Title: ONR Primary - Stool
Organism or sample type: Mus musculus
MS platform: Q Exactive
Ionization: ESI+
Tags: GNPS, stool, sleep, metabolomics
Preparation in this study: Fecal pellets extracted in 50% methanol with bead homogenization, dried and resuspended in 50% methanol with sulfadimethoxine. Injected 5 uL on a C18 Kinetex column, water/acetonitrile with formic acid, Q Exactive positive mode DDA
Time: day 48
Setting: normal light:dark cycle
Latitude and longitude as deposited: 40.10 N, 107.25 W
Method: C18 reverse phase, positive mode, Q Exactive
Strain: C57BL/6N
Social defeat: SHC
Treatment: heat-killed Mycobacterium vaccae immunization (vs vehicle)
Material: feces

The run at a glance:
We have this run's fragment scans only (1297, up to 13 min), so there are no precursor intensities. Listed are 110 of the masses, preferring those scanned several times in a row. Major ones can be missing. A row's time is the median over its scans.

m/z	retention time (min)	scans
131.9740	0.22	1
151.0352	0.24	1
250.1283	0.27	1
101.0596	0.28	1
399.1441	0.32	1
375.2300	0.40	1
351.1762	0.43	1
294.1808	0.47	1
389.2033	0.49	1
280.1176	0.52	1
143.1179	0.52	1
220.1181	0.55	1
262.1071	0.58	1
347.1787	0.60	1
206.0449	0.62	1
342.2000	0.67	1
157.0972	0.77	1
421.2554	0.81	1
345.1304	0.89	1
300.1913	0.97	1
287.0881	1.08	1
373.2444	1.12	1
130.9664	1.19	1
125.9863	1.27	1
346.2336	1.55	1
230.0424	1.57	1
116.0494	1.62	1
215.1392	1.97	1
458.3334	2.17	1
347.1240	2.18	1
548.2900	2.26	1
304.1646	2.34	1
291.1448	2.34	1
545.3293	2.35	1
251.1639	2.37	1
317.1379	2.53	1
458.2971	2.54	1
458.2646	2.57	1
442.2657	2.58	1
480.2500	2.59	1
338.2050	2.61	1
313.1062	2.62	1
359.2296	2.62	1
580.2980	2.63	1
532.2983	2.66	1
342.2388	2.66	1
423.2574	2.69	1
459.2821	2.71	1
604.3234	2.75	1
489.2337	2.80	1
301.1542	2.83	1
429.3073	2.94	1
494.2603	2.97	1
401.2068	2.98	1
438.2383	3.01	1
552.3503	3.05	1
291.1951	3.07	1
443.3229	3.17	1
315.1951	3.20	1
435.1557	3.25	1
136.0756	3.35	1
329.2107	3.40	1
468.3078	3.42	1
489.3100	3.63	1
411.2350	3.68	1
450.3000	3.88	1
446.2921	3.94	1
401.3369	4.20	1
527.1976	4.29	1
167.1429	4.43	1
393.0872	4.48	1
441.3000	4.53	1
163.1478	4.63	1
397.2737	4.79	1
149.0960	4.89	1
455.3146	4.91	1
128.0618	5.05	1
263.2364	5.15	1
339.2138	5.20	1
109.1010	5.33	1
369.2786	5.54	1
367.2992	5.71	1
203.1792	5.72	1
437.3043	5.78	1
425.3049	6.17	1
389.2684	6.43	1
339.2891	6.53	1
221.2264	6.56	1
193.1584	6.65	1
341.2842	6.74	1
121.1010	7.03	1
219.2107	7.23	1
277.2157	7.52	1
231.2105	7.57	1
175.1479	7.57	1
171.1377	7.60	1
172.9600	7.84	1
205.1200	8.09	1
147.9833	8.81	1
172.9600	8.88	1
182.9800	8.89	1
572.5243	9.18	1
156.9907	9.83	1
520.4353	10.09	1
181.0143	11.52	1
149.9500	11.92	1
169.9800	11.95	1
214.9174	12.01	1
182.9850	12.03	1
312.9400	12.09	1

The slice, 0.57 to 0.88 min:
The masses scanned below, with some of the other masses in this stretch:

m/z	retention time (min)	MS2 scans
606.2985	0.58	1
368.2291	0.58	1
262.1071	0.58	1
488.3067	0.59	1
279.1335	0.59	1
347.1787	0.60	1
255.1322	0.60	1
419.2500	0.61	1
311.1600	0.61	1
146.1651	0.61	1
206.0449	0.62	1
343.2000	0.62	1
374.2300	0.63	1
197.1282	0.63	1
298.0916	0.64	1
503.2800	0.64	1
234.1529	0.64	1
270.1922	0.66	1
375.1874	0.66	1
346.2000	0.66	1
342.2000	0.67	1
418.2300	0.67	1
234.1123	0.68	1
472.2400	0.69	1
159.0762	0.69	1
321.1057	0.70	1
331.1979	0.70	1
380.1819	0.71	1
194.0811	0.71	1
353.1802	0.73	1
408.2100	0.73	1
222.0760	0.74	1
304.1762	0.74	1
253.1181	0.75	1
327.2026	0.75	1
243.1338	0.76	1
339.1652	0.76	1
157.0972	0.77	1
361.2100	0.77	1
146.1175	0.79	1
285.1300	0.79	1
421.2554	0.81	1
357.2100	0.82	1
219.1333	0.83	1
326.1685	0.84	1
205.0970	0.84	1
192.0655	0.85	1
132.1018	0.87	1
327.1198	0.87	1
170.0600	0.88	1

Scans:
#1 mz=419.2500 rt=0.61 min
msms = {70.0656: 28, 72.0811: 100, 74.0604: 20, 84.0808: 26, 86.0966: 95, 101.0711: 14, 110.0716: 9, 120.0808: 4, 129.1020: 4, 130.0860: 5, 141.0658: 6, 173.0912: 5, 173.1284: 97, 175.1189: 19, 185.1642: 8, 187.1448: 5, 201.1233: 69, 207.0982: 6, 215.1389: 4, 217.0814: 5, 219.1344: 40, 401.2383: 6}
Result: Likely formula C18H34N4O7 ([M+H]+, ion C18H35N4O7+).
Assigned peaks: 70.0656 C4H8N+; 72.0811 C4H10N+; 74.0604 C3H8NO+; 84.0808 C5H10N+; 86.0966 C5H12N+; 101.0711 C4H9N2O+; 110.0716 C5H8N3+; 120.0808 C8H10N+; 129.1020 C6H13N2O+; 130.0860 C6H12NO2+; 141.0658 C6H9N2O2+; 173.0912 C7H13N2O3+; 173.1284 C8H17N2O2+; 175.1189 C6H15N4O2+; 185.1642 C10H21N2O+; 187.1448 C9H19N2O2+; 201.1233 C9H17N2O3+; 207.0982 C7H15N2O5+; 215.1389 C10H19N2O3+; 217.0814 C8H13N2O5+; 219.1344 C9H19N2O4+; 401.2383 C18H33N4O6+

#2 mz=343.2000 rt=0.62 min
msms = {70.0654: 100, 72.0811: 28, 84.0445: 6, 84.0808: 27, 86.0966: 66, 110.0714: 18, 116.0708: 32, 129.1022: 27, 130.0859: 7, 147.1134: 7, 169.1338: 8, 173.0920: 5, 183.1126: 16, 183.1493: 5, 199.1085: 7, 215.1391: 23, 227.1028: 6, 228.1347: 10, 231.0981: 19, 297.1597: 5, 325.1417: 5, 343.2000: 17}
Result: Low-mass fragments fit 173.0920 C7H13N2O3+, 169.1338 C9H17N2O+, 129.1022 C6H13N2O+, 116.0708 C5H10NO2+, 110.0714 C5H8N3+, 86.0966 C5H12N+, 84.0808 C5H10N+, 84.0445 C4H6NO+, 72.0811 C4H10N+, 70.0654 C4H8N+. Commonly read as 110.0714 (histidine immonium), 86.0966 (leucine or isoleucine immonium), 84.0808 (lysine or pipecolate immonium), though other structures fit. Formula candidates: C20H27N2O3+, score 0.10. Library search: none.

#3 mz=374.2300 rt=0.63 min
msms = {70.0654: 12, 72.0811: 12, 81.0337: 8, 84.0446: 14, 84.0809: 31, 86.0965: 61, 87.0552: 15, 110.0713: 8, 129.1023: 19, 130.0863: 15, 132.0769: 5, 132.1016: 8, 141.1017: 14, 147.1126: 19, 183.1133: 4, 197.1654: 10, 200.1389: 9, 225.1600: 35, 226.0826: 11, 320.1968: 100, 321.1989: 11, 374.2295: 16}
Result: Low-mass fragments fit 147.1126 C6H15N2O2+, 132.1016 C6H14NO2+, 130.0863 C6H12NO2+, 129.1023 C6H13N2O+, 110.0713 C5H8N3+, 87.0552 C3H7N2O+, 86.0965 C5H12N+, 84.0809 C5H10N+, 84.0446 C4H6NO+, 81.0337 C5H5O+, 72.0811 C4H10N+, 70.0654 C4H8N+. Commonly read as 86.0965 (leucine or isoleucine immonium), 84.0809 (lysine or pipecolate immonium), though other structures fit. Formula: undetermined. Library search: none.

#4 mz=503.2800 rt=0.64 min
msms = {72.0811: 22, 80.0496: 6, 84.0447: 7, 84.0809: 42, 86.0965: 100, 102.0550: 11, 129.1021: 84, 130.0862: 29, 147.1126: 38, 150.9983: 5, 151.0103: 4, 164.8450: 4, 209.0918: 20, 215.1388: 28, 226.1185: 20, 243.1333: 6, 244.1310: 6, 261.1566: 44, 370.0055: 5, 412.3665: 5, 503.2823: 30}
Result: Low-mass fragments fit 147.1126 C6H15N2O2+, 130.0862 C6H12NO2+, 129.1021 C6H13N2O+, 102.0550 C4H8NO2+, 86.0965 C5H12N+, 84.0809 C5H10N+, 84.0447 C4H6NO+, 80.0496 C5H6N+, 72.0811 C4H10N+. Commonly read as 86.0965 (leucine or isoleucine immonium), 84.0809 (lysine or pipecolate immonium), though other structures fit. Formula: undetermined. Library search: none.

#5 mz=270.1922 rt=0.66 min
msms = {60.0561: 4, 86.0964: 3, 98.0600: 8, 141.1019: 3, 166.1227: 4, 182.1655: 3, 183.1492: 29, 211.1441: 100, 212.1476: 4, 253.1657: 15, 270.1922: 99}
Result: Likely formula C12H23N5O2 ([M+H]+, ion C12H24N5O2+).
Structure candidates for C12H23N5O2 [M+H]+, most likely first: 0.44 cyclo(L-Leu-Arg), CC(C)CC1NC(=O)C(CCCNC(=N)N)NC1=O; 0.07 CCC(C)C1NC(=O)C(CCCNC(=N)N)NC1=O (in silico); 0.49 something else
Assigned peaks: 98.0600 C5H8NO+; 183.1492 C10H19N2O+; 211.1441 C11H19N2O2+; 253.1657 C12H21N4O2+; 270.1922 C12H24N5O2+ precursor

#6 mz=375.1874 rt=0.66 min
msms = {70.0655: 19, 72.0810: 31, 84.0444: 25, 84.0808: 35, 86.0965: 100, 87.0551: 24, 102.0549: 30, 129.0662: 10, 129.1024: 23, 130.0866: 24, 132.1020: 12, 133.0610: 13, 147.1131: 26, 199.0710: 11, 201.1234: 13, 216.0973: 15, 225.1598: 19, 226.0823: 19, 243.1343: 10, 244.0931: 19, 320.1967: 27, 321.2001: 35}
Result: Likely formula C15H26N4O7 ([M+H]+, ion C15H27N4O7+). This scan alone may not settle the call.
Assigned peaks: 70.0655 C4H8N+; 72.0810 C4H10N+; 84.0444 C4H6NO+; 84.0808 C5H10N+; 86.0965 C5H12N+; 87.0551 C3H7N2O+; 102.0549 C4H8NO2+; 129.0662 C5H9N2O2+; 129.1024 C6H13N2O+; 130.0866 C6H12NO2+; 132.1020 C6H14NO2+; 133.0610 C4H9N2O3+; 147.1131 C6H15N2O2+; 199.0710 C8H11N2O4+; 201.1234 C9H17N2O3+; 216.0973 C8H14N3O4+; 225.1598 C12H21N2O2+; 226.0823 C9H12N3O4+; 243.1343 C11H19N2O4+; 244.0931 C9H14N3O5+

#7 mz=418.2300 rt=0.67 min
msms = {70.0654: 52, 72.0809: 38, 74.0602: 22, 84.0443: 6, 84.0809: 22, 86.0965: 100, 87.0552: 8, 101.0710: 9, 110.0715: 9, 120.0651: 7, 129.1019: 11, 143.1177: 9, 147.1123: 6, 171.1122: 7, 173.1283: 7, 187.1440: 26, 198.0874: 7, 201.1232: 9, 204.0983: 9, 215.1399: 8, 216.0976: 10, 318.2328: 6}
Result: Likely formula C17H31N5O7 ([M+H]+, ion C17H32N5O7+). This scan alone may not settle the call.
Structure candidates for C17H31N5O7 [M+H]+, most likely first: 0.08 CC(C)CC(NC(=O)C(N)C(C)O)C(=O)NC(CC(N)=O)C(=O)NC(C)C(=O)O (in silico); 0.03 CCC(C)C(NC(=O)C(N)C(C)O)C(=O)NC(CC(N)=O)C(=O)NC(C)C(=O)O (in silico); 0.89 something else
Assigned peaks: 70.0654 C4H8N+; 72.0809 C4H10N+; 74.0602 C3H8NO+; 84.0443 C4H6NO+; 84.0809 C5H10N+; 86.0965 C5H12N+; 87.0552 C3H7N2O+; 101.0710 C4H9N2O+; 110.0715 C5H8N3+; 120.0651 C4H10NO3+; 129.1019 C6H13N2O+; 143.1177 C7H15N2O+; 147.1123 C6H15N2O2+; 171.1122 C8H15N2O2+; 173.1283 C8H17N2O2+; 187.1440 C9H19N2O2+; 198.0874 C8H12N3O3+; 201.1232 C9H17N2O3+; 204.0983 C7H14N3O4+; 215.1399 C10H19N2O3+; 216.0976 C8H14N3O4+

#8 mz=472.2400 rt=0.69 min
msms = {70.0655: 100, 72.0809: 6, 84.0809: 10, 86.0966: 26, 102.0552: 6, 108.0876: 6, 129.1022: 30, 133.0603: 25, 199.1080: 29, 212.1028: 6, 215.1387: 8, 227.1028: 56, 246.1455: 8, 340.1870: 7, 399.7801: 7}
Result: Likely formula C20H33N5O8 ([M+H]+, ion C20H34N5O8+).
Structure candidates for C20H33N5O8 [M+H]+, most likely first: 0.08 CCC(C)C(NC(=O)C(CCC(=O)O)NC(=O)C1CCCN1)C(=O)NC(CC(N)=O)C(=O)O (in silico); 0.07 CC(C)CC(NC(=O)C(CCC(=O)O)NC(=O)C1CCCN1)C(=O)NC(CC(N)=O)C(=O)O (in silico); 0.85 something else
Assigned peaks: 70.0655 C4H8N+; 72.0809 C4H10N+; 84.0809 C5H10N+; 86.0966 C5H12N+; 102.0552 C4H8NO2+; 129.1022 C6H13N2O+; 133.0603 C4H9N2O3+; 199.1080 C9H15N2O3+; 212.1028 C9H14N3O3+; 215.1387 C10H19N2O3+; 227.1028 C10H15N2O4+; 246.1455 C10H20N3O4+; 340.1870 C16H26N3O5+

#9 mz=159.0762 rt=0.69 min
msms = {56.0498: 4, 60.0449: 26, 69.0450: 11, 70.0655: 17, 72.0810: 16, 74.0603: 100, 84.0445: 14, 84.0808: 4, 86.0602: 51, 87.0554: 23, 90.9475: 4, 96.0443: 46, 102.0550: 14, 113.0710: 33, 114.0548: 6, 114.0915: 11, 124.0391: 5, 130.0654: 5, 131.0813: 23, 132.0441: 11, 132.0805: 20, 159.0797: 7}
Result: Ion formula C6H11N2O3+; adduct and structure open.
Assigned peaks: 56.0498 C3H6N+; 60.0449 C2H6NO+; 69.0450 C3H5N2+; 70.0655 C4H8N+; 72.0810 C4H10N+; 74.0603 C3H8NO+; 84.0445 C4H6NO+; 84.0808 C5H10N+; 86.0602 C4H8NO+; 87.0554 C3H7N2O+; 96.0443 C5H6NO+; 102.0550 C4H8NO2+; 113.0710 C5H9N2O+; 114.0548 C5H8NO2+; 124.0391 C6H6NO2+; 131.0813 C5H11N2O2+

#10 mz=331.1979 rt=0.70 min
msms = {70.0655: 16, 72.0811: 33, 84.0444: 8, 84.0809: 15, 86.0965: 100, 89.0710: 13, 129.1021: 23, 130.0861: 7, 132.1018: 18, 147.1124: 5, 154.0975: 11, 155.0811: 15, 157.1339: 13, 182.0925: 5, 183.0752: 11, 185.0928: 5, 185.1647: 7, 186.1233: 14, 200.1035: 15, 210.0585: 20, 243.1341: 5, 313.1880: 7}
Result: Likely formula C14H26N4O5 ([M+H]+, ion C14H27N4O5+).
Assigned peaks: 70.0655 C4H8N+; 72.0811 C4H10N+; 84.0444 C4H6NO+; 84.0809 C5H10N+; 86.0965 C5H12N+; 89.0710 C3H9N2O+; 129.1021 C6H13N2O+; 130.0861 C6H12NO2+; 132.1018 C6H14NO2+; 147.1124 C6H15N2O2+; 154.0975 C7H12N3O+; 155.0811 C7H11N2O2+; 157.1339 C8H17N2O+; 182.0925 C8H12N3O2+; 185.0928 C8H13N2O3+; 185.1647 C10H21N2O+; 186.1233 C8H16N3O2+; 200.1035 C8H14N3O3+; 243.1341 C11H19N2O4+; 313.1880 C14H25N4O4+

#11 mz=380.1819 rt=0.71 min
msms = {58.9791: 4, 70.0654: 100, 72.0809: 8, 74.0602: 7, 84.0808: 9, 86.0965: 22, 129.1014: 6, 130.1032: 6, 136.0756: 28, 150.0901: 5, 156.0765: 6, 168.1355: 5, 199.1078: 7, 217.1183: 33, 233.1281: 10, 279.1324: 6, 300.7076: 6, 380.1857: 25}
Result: Likely formula C18H25N3O6 ([M+H]+, ion C18H26N3O6+).
Structure candidates for C18H25N3O6 [M+H]+, most likely first: 0.49 Tyr-Pro-Thr, CC(O)C(NC(=O)C1CCCN1C(=O)C(N)Cc1ccc(O)cc1)C(=O)O; 0.04 Thr-Pro-Tyr, CC(O)C(N)C(=O)N1CCCC1C(=O)NC(Cc1ccc(O)cc1)C(=O)O; 0.47 something else
Assigned peaks: 70.0654 C4H8N+; 72.0809 C4H10N+; 74.0602 C3H8NO+; 84.0808 C5H10N+; 86.0965 C5H12N+; 129.1014 C6H13N2O+; 136.0756 C8H10NO+; 156.0765 C6H10N3O2+; 199.1078 C9H15N2O3+; 217.1183 C9H17N2O4+; 233.1281 C13H17N2O2+; 380.1857 C18H26N3O6+ precursor

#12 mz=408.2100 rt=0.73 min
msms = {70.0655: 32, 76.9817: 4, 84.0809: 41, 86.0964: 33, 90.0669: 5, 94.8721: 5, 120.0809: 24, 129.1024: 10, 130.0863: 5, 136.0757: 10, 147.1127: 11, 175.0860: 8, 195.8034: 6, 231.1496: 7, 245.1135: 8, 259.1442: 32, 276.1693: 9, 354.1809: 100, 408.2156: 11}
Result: Low-mass fragments fit 147.1127 C6H15N2O2+, 136.0757 C8H10NO+, 130.0863 C6H12NO2+, 129.1024 C6H13N2O+, 120.0809 C8H10N+, 86.0964 C5H12N+, 84.0809 C5H10N+, 70.0655 C4H8N+. Commonly read as 120.0809 (phenylalanine immonium), 86.0964 (leucine or isoleucine immonium), 84.0809 (lysine or pipecolate immonium), though other structures fit. Formula: undetermined. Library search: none.

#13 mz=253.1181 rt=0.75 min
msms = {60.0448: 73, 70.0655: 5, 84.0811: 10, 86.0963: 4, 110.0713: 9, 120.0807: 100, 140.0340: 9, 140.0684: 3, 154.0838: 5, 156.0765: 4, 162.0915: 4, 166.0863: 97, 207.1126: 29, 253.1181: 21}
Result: Putatively Ser-phe (C12H16N2O4, [M+H]+): NC(CO)C(=O)NC(Cc1ccccc1)C(=O)O.
Assigned peaks: 60.0448 C2H6NO+; 70.0655 C4H8N+; 84.0811 C5H10N+; 86.0963 C5H12N+; 120.0807 C8H10N+ phenylalanine immonium; 162.0915 C10H12NO+; 166.0863 C9H12NO2+; 207.1126 C11H15N2O2+; 253.1181 C12H17N2O4+ precursor

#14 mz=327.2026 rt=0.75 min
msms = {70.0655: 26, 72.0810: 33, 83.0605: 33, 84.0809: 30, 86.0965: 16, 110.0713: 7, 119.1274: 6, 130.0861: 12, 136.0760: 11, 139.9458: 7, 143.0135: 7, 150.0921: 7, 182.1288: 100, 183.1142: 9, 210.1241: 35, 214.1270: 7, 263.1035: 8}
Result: Best ion formula, uncertain: C15H27N4O4+. Another ion of the same compound would help confirm this.
Assigned peaks: 70.0655 C4H8N+; 72.0810 C4H10N+; 83.0605 C4H7N2+; 84.0809 C5H10N+; 86.0965 C5H12N+; 110.0713 C5H8N3+; 130.0861 C6H12NO2+; 136.0760 C8H10NO+; 150.0921 C9H12NO+; 182.1288 C9H16N3O+; 210.1241 C10H16N3O2+

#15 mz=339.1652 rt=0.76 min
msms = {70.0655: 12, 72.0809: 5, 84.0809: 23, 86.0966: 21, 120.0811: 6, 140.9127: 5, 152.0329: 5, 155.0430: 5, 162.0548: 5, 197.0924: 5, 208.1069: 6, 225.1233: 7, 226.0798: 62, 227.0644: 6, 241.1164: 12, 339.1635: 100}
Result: Low-mass fragments fit 120.0811 C8H10N+, 86.0966 C5H12N+, 84.0809 C5H10N+, 72.0809 C4H10N+, 70.0655 C4H8N+. Commonly read as 86.0966 (leucine or isoleucine immonium), 84.0809 (lysine or pipecolate immonium), 70.0655 (proline immonium), though other structures fit. Formula: undetermined. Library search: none.

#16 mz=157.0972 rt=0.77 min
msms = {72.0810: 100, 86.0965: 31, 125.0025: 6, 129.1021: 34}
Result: Ion formula C7H13N2O2+; adduct and structure open.
Assigned peaks: 72.0810 C4H10N+; 86.0965 C5H12N+; 129.1021 C6H13N2O+

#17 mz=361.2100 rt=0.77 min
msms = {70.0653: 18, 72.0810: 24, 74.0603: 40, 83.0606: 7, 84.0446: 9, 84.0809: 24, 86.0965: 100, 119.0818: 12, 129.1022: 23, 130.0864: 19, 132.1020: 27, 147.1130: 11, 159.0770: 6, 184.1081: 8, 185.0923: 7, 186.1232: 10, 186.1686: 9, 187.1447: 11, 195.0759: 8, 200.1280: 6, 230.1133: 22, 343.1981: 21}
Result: Tentatively Gln-Thr-Leu, CC(C)CC(NC(=O)C(NC(=O)C(N)CCC(N)=O)C(C)O)C(=O)O or a related isomer (C15H28N4O6, [M+H]+).
Structure candidates for C15H28N4O6 [M+H]+, most likely first: 0.30 Gln-Thr-Leu, CC(C)CC(NC(=O)C(NC(=O)C(N)CCC(N)=O)C(C)O)C(=O)O; 0.11 Gln-Thr-Ile, CCC(C)C(NC(=O)C(NC(=O)C(N)CCC(N)=O)C(C)O)C(=O)O; 0.59 something else
Assigned peaks: 70.0653 C4H8N+; 72.0810 C4H10N+; 74.0603 C3H8NO+; 83.0606 C4H7N2+; 84.0446 C4H6NO+; 84.0809 C5H10N+; 86.0965 C5H12N+; 119.0818 C4H11N2O2+; 129.1022 C6H13N2O+; 130.0864 C6H12NO2+; 132.1020 C6H14NO2+; 147.1130 C6H15N2O2+; 159.0770 C6H11N2O3+; 184.1081 C8H14N3O2+; 185.0923 C8H13N2O3+; 186.1232 C8H16N3O2+; 187.1447 C9H19N2O2+; 195.0759 C9H11N2O3+; 200.1280 C10H18NO3+; 230.1133 C9H16N3O4+; 343.1981 C15H27N4O5+

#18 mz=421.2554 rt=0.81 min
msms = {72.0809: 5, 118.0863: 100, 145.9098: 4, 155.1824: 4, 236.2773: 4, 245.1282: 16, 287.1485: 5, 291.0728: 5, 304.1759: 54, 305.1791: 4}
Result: Low-mass fragments fit 118.0863 C5H12NO2+, 72.0809 C4H10N+. Formula: undetermined. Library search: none.

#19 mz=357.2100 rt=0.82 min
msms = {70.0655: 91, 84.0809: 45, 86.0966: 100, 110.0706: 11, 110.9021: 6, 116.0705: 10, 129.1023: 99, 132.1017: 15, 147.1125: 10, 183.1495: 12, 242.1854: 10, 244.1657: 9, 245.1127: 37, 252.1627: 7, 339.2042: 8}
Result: Best ion formula, uncertain: C16H29N4O5+.
Assigned peaks: 70.0655 C4H8N+; 84.0809 C5H10N+; 86.0966 C5H12N+; 110.0706 C5H8N3+; 116.0705 C5H10NO2+; 129.1023 C6H13N2O+; 132.1017 C6H14NO2+; 147.1125 C6H15N2O2+; 183.1495 C10H19N2O+; 242.1854 C12H24N3O2+; 244.1657 C11H22N3O3+; 245.1127 C10H17N2O5+

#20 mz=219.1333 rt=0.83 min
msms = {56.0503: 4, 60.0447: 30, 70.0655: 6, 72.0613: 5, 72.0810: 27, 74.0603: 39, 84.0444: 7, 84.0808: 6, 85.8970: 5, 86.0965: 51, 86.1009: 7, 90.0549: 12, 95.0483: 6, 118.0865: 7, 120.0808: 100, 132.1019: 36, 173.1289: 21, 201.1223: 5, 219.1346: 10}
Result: Likely formula C9H18N2O4 ([M+H]+, ion C9H19N2O4+).
Structure candidates for C9H18N2O4 [M+H]+, most likely first: 0.07 Serylleucine, CC(C)CC(NC(=O)C(N)CO)C(=O)O; 0.03 Ser-Ile, CCC(C)C(NC(=O)C(N)CO)C(=O)O; 0.90 something else
Assigned peaks: 56.0503 C3H6N+; 60.0447 C2H6NO+; 70.0655 C4H8N+; 72.0810 C4H10N+; 74.0603 C3H8NO+; 84.0444 C4H6NO+; 84.0808 C5H10N+; 86.0965 C5H12N+; 90.0549 C3H8NO2+; 95.0483 C6H7O+; 118.0865 C5H12NO2+; 120.0808 C8H10N+; 132.1019 C6H14NO2+; 173.1289 C8H17N2O2+; 219.1346 C9H19N2O4+ precursor

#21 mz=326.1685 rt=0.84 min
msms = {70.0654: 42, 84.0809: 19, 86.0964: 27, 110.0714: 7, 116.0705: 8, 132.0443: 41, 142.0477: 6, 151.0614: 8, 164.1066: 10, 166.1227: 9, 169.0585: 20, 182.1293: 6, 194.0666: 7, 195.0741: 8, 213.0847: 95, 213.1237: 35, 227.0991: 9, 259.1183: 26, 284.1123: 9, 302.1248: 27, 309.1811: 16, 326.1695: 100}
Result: Low-mass fragments fit 166.1227 C10H16NO+, 151.0614 C6H7N4O+, 116.0705 C5H10NO2+, 110.0714 C5H8N3+, 86.0964 C5H12N+, 84.0809 C5H10N+, 70.0654 C4H8N+. Commonly read as 86.0964 (leucine or isoleucine immonium), 84.0809 (lysine or pipecolate immonium), 70.0654 (proline immonium), though other structures fit. Formula: undetermined. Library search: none.

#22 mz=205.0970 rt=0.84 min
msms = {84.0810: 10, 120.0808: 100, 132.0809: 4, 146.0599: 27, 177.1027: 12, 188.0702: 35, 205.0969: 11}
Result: Ion formula C11H13N2O2+; adduct and structure open.
Structure candidates for C11H12N2O2 [M+H]+, most likely first: 0.25 O=C1CNC(=O)C(Cc2ccccc2)N1; 0.75 something else
Assigned peaks: 84.0810 C5H10N+; 120.0808 C8H10N+; 132.0809 C9H10N+; 146.0599 C9H8NO+; 177.1027 C10H13N2O+; 188.0702 C11H10NO2+; 205.0969 C11H13N2O2+ precursor

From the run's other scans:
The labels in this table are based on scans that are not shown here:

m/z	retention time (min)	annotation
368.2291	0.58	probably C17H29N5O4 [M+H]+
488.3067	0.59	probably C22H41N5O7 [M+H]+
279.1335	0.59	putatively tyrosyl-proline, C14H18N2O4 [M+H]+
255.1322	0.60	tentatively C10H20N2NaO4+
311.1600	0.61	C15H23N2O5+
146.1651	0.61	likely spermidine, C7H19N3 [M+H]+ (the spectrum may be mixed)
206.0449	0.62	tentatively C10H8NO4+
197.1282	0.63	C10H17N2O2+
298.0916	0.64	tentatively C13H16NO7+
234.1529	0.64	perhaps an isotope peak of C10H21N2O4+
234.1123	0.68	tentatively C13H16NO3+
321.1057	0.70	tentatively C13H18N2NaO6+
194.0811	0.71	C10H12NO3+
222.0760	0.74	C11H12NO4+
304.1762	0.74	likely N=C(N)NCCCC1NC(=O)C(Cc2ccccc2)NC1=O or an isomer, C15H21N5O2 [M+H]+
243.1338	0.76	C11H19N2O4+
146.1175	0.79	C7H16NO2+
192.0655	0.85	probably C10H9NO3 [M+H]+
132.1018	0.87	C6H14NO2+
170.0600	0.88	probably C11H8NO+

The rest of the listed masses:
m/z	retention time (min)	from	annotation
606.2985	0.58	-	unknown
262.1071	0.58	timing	probably [M+H-NH3]+ of the molecule that gives 279.1335 (putatively tyrosyl-proline)
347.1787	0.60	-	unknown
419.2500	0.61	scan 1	probably C18H34N4O7 [M+H]+
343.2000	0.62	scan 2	unknown
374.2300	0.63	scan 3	unknown
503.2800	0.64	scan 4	unknown
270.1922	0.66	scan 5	probably C12H23N5O2 [M+H]+
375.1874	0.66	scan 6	probably C15H26N4O7 [M+H]+
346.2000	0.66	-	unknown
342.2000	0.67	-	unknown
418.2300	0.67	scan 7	probably C17H31N5O7 [M+H]+
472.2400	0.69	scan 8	probably C20H33N5O8 [M+H]+
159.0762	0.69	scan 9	C6H11N2O3+
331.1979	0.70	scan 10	probably C14H26N4O5 [M+H]+
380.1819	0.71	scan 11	probably C18H25N3O6 [M+H]+
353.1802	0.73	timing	probably [M+Na]+ of the molecule that gives 331.1979 (C14H26N4O5)
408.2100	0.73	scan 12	unknown
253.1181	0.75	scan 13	putatively Ser-phe, C12H16N2O4 [M+H]+
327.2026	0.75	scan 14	tentatively C15H27N4O4+
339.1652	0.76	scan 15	unknown
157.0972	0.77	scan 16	C7H13N2O2+
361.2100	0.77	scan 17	tentatively Gln-Thr-Leu or an isomer, C15H28N4O6 [M+H]+
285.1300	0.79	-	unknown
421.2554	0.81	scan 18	unknown
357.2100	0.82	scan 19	tentatively C16H29N4O5+
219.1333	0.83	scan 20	probably C9H18N2O4 [M+H]+
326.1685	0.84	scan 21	unknown
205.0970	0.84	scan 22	C11H13N2O2+
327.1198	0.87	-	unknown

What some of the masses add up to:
- At 0.59 min, 2 masses probably come from one molecule, putatively tyrosyl-proline (C14H18N2O4): 279.1335 [M+H]+ and 262.1071 [M+H-NH3]+.
- At 0.70 min, 2 masses probably come from one molecule, C14H26N4O5: 331.1979 [M+H]+ and 353.1802 [M+Na]+.